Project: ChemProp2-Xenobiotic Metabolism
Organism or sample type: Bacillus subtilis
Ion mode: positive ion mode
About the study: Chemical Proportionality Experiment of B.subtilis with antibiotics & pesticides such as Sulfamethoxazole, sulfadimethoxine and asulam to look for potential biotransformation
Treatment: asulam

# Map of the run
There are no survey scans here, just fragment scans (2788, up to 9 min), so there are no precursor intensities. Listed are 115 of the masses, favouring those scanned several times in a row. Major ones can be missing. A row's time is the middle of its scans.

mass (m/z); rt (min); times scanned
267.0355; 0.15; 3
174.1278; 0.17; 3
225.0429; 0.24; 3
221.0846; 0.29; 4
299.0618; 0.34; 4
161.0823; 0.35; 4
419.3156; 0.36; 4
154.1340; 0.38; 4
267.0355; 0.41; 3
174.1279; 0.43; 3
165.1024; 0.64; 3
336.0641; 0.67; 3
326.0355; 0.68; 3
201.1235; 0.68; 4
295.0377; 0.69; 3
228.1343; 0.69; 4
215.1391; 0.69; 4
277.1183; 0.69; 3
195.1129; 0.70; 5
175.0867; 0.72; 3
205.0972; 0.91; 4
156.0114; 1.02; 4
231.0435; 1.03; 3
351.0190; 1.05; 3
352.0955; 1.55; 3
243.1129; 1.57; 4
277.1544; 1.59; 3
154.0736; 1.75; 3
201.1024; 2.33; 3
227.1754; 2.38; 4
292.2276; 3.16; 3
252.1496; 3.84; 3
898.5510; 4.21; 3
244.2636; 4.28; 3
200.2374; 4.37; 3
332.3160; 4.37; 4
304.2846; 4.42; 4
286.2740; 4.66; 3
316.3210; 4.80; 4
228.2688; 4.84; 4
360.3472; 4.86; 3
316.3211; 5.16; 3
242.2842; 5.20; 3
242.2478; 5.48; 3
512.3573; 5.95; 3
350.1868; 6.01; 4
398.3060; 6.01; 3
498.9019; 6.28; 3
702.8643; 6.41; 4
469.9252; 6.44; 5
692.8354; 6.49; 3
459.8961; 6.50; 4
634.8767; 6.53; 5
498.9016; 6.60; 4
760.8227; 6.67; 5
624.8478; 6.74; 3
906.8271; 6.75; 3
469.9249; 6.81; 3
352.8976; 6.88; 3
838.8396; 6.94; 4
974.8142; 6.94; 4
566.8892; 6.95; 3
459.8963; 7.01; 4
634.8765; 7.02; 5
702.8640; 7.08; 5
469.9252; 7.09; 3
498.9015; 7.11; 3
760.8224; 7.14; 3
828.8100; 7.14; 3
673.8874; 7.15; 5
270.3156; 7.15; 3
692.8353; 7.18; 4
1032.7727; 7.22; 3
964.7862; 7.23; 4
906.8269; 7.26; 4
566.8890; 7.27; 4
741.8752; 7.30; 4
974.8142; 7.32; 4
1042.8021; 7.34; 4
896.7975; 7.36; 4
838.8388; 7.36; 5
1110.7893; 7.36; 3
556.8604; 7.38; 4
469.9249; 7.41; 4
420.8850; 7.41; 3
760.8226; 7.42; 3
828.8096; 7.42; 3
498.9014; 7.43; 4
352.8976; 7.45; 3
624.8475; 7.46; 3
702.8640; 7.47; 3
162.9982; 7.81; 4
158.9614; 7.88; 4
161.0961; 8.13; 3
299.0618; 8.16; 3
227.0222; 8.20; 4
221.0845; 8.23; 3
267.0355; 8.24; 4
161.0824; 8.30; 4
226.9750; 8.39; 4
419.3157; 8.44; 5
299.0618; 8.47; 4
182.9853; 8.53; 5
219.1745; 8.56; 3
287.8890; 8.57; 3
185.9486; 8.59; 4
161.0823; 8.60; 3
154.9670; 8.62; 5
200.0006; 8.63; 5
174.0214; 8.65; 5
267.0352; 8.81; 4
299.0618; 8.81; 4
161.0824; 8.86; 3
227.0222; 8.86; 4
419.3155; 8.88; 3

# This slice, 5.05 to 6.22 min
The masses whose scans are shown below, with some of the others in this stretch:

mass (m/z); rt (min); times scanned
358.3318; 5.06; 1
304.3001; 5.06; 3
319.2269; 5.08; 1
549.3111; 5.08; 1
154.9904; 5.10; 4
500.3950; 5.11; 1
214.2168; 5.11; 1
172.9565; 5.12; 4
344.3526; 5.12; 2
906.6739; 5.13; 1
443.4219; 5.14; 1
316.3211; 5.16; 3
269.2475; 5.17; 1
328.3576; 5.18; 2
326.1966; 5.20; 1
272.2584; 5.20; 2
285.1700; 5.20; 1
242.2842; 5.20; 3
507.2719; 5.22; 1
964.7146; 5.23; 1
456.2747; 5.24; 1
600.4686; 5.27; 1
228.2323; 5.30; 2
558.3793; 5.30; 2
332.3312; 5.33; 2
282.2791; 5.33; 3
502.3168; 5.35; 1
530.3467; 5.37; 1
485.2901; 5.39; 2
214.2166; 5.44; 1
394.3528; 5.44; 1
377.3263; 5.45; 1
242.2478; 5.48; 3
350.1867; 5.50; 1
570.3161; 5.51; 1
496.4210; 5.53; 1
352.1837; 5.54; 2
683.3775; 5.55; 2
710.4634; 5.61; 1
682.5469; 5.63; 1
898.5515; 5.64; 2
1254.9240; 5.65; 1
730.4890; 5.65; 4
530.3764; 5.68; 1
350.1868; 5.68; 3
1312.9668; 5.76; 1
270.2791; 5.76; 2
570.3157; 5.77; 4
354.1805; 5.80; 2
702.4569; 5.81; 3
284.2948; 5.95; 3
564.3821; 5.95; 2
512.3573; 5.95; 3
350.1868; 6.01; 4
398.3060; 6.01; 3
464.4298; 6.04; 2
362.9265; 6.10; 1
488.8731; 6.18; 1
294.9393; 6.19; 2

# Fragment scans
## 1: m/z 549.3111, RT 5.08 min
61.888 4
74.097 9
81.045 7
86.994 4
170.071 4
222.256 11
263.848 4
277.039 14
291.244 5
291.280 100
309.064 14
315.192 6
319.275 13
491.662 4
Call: Small ions: 81.045 C4H5N2+, 74.097 C4H12N+. No confident formula. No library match.

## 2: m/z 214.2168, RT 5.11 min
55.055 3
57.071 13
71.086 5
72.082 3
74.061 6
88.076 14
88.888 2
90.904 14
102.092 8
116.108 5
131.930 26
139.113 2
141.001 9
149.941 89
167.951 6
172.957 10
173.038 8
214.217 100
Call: Likely formula C13H27NO ([M+H]+, ion C13H28NO+).

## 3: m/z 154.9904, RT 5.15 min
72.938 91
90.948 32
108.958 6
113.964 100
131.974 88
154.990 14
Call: Reads as inorganic or metal-containing ion.

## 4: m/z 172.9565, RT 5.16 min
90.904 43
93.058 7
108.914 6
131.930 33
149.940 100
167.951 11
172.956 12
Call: Reads as inorganic or metal-containing ion.

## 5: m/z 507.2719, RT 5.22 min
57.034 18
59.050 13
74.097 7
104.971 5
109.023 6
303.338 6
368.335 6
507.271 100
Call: Likely CCCc1ccc(C2OC(C(O)CO)C3OC(c4ccc(CCC)cc4)OC(CCC)C3O2)cc1 (C29H40O6, [M+Na]+). Likely class: Benzene and substituted derivatives. Another ion of the same compound would help confirm this.
Peak formulas, by exact mass: 57.034 = C3H5O+; 59.050 = C3H7O+; 507.271 = C29H40NaO6+ (precursor)

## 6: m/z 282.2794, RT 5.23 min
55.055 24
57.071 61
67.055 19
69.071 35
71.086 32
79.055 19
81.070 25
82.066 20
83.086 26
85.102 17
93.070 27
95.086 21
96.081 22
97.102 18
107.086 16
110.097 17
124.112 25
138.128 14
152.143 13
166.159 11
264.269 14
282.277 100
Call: Precursor loses H2O to 264.269. Small ions: 138.128 C9H16N+, 124.112 C8H14N+, 110.097 C7H12N+, 97.102 C7H13+, 96.081 C6H10N+, 95.086 C7H11+, 85.102 C6H13+, 83.086 C6H11+, 82.066 C5H8N+, 81.070 C6H9+, 67.055 C5H7+. No confident formula. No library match.

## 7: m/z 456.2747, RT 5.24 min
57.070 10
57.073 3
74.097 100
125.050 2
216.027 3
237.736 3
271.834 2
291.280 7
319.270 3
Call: Small ions: 74.097 C4H12N+, 57.070 C4H9+. No confident formula. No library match.

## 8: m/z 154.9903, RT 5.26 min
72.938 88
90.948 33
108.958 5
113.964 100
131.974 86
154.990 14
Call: Reads as inorganic or metal-containing ion.

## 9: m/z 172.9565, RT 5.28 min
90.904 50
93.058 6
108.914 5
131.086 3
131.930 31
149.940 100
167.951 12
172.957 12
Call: Reads as inorganic or metal-containing ion.

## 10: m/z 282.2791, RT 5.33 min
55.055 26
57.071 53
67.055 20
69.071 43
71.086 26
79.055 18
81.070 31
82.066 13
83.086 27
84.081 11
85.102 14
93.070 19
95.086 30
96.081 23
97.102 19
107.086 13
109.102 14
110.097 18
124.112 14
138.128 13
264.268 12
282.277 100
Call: Precursor loses H2O to 264.268. Small ions: 138.128 C9H16N+, 124.112 C8H14N+, 110.097 C7H12N+, 109.102 C8H13+, 97.102 C7H13+, 96.081 C6H10N+, 95.086 C7H11+, 85.102 C6H13+, 84.081 C5H10N+, 83.086 C6H11+, 82.066 C5H8N+, 81.070 C6H9+, 79.055 C6H7+, 71.086 C5H11+. No confident formula. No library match.

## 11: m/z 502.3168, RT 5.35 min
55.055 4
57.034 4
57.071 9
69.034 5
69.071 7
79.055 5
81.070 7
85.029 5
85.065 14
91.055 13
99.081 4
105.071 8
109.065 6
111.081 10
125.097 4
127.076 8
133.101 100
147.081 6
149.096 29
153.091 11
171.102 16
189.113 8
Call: Likely CCCc1ccc(C2OC(C(O)CO)C3OC(c4ccc(CCC)cc4)OC(CCC)C3O2)cc1 (C29H40O6, [M+NH4]+). Likely class: Benzene and substituted derivatives.
Candidates for C29H40O6 [M+NH4]+, with the chance of each: CCCc1ccc(C2OC(C(O)CO)C3OC(c4ccc(CCC)cc4)OC(CCC)C3O2)cc1 (0.80); not listed (0.20)
Peak formulas, by exact mass: 57.071 = C4H9+; 69.034 = C4H5O+; 69.071 = C5H9+; 79.055 = C6H7+; 81.070 = C6H9+; 85.029 = C4H5O2+; 85.065 = C5H9O+; 91.055 = C7H7+ benzyl/tropylium; 105.071 = C8H9+; 109.065 = C7H9O+; 111.081 = C7H11O+; 127.076 = C7H11O2+; 133.101 = C10H13+; 147.081 = C10H11O+; 149.096 = C10H13O+; 153.091 = C9H13O2+; 171.102 = C9H15O3+; 189.113 = C9H17O4+

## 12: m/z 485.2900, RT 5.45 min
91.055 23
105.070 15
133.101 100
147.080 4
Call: Appears at about the same time as scan 11, and together they fit one molecule, C29H40O6, as [M+NH4]+ there and [M+H]+ here. Likely CCCc1ccc(C2OC(C(O)CO)C3OC(c4ccc(CCC)cc4)OC(CCC)C3O2)cc1 (C29H40O6, [M+H]+). Likely class: Benzene and substituted derivatives.
Candidates for C29H40O6 [M+H]+, with the chance of each: CCCc1ccc(C2OC(C(O)CO)C3OC(c4ccc(CCC)cc4)OC(CCC)C3O2)cc1 (0.87); not listed (0.13)
Peak formulas, by exact mass: 91.055 = C7H7+ benzyl/tropylium; 105.070 = C8H9+; 133.101 = C10H13+

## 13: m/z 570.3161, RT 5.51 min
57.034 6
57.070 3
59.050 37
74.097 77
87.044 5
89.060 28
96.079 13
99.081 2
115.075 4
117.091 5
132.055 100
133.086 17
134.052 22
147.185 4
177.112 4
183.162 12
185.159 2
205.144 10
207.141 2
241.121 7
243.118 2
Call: Small ions: 133.086 C6H13O3+, 89.060 C4H9O2+. No confident formula. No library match.

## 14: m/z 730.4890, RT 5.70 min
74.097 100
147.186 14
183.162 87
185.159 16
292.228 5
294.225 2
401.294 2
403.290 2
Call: Tentative formulas, best first: C42H68NO9+, score 0.52. Top candidate: [M+H]+ of C42H67NO9. If C42H68NO9+: assigned product ions: 292.228 C18H30NO2+, 74.097 C4H12N+. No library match.

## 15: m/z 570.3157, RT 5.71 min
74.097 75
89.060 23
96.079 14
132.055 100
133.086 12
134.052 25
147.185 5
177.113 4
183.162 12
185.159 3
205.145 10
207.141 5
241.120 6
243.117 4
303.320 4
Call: Small ions: 133.086 C6H13O3+, 89.060 C4H9O2+. No confident formula. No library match.

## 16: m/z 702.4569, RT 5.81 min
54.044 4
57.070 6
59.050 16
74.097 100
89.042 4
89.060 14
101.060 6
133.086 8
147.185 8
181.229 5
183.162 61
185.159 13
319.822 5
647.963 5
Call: Small ions: 133.086 C6H13O3+, 101.060 C5H9O2+, 89.060 C4H9O2+. No confident formula. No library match.

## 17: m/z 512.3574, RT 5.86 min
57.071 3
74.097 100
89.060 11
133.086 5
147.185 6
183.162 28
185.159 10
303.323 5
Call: Small ions: 133.086 C6H13O3+, 89.060 C4H9O2+. No confident formula. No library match.

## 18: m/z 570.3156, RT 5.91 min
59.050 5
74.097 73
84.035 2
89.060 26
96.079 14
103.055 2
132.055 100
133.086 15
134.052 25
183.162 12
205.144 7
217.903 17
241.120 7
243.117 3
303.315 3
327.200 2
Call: Small ions: 133.086 C6H13O3+, 89.060 C4H9O2+, 74.097 C4H12N+. No confident formula. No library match.

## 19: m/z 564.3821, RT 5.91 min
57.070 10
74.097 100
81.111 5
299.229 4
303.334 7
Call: Small ions: 74.097 C4H12N+, 57.070 C4H9+. No confident formula. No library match.

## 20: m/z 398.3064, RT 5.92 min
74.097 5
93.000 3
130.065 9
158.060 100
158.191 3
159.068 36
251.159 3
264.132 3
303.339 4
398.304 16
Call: Tentative composition C26H40NO2+.
Candidates for C26H39NO2 [M+H]+, with the chance of each: CCCCCCCCCCCCCCCC(=O)OCc1ccc2cccnc2c1 (in silico) (0.05); quinolin-4-ylmethyl hexadecanoate, CCCCCCCCCCCCCCCC(=O)OCc1ccnc2ccccc12 (0.05); not listed (0.90)
Peak formulas, by exact mass: 74.097 = C4H12N+; 130.065 = C9H8N+; 158.060 = C10H8NO+; 159.068 = C10H9NO+•; 398.304 = C26H40NO2+ (precursor)

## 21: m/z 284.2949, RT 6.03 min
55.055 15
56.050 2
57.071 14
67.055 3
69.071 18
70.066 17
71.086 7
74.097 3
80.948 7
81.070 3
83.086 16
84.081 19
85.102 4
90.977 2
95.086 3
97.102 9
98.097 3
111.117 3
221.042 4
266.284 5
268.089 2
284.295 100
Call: Likely formula C18H37NO ([M+H]+, ion C18H38NO+).
Candidates for C18H37NO [M+H]+, with the chance of each: N-octadecylidenehydroxylamine, CCCCCCCCCCCCCCCCCC=NO (0.18); not listed (0.82)
Peak formulas, by exact mass: 55.055 = C4H7+; 56.050 = C3H6N+; 57.071 = C4H9+; 67.055 = C5H7+; 69.071 = C5H9+; 70.066 = C4H8N+; 71.086 = C5H11+; 74.097 = C4H12N+; 81.070 = C6H9+; 83.086 = C6H11+; 84.081 = C5H10N+; 85.102 = C6H13+; 95.086 = C7H11+; 97.102 = C7H13+; 98.097 = C6H12N+; 111.117 = C8H15+; 284.295 = C18H38NO+ (precursor)

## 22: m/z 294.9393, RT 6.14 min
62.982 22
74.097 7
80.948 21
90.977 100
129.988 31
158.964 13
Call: Reads as salt cluster ion.

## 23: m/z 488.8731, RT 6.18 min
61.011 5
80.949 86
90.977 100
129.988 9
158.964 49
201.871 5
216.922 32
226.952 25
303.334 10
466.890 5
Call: Reads as inorganic or metal-containing ion.

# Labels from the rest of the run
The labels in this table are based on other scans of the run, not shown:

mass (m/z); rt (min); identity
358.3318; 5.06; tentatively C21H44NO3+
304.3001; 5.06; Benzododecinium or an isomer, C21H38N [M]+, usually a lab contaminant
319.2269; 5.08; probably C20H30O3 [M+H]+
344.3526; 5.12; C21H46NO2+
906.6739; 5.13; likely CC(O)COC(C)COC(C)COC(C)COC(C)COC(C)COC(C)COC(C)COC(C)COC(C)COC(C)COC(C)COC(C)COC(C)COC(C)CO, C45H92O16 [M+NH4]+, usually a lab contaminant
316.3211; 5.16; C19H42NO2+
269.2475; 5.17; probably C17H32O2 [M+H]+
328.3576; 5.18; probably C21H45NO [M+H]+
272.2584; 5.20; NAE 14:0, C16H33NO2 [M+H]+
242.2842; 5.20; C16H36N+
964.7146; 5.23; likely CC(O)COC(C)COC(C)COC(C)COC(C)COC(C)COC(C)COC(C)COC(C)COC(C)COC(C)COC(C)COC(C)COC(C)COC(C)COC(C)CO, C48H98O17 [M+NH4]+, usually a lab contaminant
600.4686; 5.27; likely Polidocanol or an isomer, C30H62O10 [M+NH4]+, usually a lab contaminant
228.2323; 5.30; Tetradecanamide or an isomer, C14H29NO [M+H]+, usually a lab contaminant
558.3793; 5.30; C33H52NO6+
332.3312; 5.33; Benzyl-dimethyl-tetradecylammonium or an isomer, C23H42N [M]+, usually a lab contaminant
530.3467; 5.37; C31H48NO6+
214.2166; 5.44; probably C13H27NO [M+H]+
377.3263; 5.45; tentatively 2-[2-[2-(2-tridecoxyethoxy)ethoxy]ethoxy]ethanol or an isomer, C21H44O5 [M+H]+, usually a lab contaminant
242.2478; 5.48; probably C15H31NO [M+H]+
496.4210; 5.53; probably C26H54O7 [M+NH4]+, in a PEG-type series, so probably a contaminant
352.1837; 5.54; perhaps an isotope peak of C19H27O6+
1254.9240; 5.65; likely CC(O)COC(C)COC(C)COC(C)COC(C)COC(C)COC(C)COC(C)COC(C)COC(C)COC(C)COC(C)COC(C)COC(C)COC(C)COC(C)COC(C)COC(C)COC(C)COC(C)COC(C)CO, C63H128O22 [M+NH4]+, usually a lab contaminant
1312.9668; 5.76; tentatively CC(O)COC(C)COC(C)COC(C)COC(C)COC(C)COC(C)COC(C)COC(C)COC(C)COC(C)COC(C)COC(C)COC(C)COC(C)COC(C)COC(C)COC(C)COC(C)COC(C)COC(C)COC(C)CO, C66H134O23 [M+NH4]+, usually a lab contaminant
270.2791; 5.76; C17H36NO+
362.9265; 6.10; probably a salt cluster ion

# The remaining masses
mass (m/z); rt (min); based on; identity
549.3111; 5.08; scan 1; unknown
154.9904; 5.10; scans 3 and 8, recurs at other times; probably an inorganic or metal-containing ion (perhaps background, or a peak's tail)
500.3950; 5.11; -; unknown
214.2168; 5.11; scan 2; probably C13H27NO [M+H]+
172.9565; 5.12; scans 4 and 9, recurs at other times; probably an inorganic or metal-containing ion (perhaps background, or a peak's tail)
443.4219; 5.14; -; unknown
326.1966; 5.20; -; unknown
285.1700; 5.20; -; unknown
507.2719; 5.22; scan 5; likely CCCc1ccc(C2OC(C(O)CO)C3OC(c4ccc(CCC)cc4)OC(CCC)C3O2)cc1, C29H40O6 [M+Na]+
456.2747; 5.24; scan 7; unknown
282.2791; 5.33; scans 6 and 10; unknown
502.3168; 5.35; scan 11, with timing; probably [M+NH4]+ of the molecule that gives 485.2901 (C29H40O6)
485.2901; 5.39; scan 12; likely CCCc1ccc(C2OC(C(O)CO)C3OC(c4ccc(CCC)cc4)OC(CCC)C3O2)cc1, C29H40O6 [M+H]+
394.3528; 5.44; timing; probably [M+NH4]+ of the molecule that gives 377.3263 (C21H44O5), usually a lab contaminant
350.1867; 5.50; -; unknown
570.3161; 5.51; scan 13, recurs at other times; unknown (perhaps background, or a peak's tail)
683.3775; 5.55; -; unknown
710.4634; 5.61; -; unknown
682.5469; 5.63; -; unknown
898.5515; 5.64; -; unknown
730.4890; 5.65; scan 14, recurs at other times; unknown (perhaps background, or a peak's tail)
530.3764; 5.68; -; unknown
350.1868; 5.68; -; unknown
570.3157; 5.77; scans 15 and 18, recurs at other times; unknown (perhaps background, or a peak's tail)
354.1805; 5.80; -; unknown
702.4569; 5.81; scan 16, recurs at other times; unknown (perhaps background, or a peak's tail)
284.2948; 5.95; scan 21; probably C18H37NO [M+H]+
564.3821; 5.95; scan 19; unknown
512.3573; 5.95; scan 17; unknown
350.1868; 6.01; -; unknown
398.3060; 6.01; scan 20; tentatively C26H40NO2+
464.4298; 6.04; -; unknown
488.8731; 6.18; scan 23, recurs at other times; probably an inorganic or metal-containing ion (perhaps background, or a peak's tail)
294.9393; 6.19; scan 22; probably a salt cluster ion

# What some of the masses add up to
- At 5.39 min, 2 masses probably come from one molecule, likely CCCc1ccc(C2OC(C(O)CO)C3OC(c4ccc(CCC)cc4)OC(CCC)C3O2)cc1 (C29H40O6): 485.2901 [M+H]+ and 502.3168 [M+NH4]+.
- At 5.45 min, 2 masses probably come from one molecule, tentatively 2-[2-[2-(2-tridecoxyethoxy)ethoxy]ethoxy]ethanol or an isomer (C21H44O5), usually a lab contaminant: 377.3263 [M+H]+ and 394.3528 [M+NH4]+.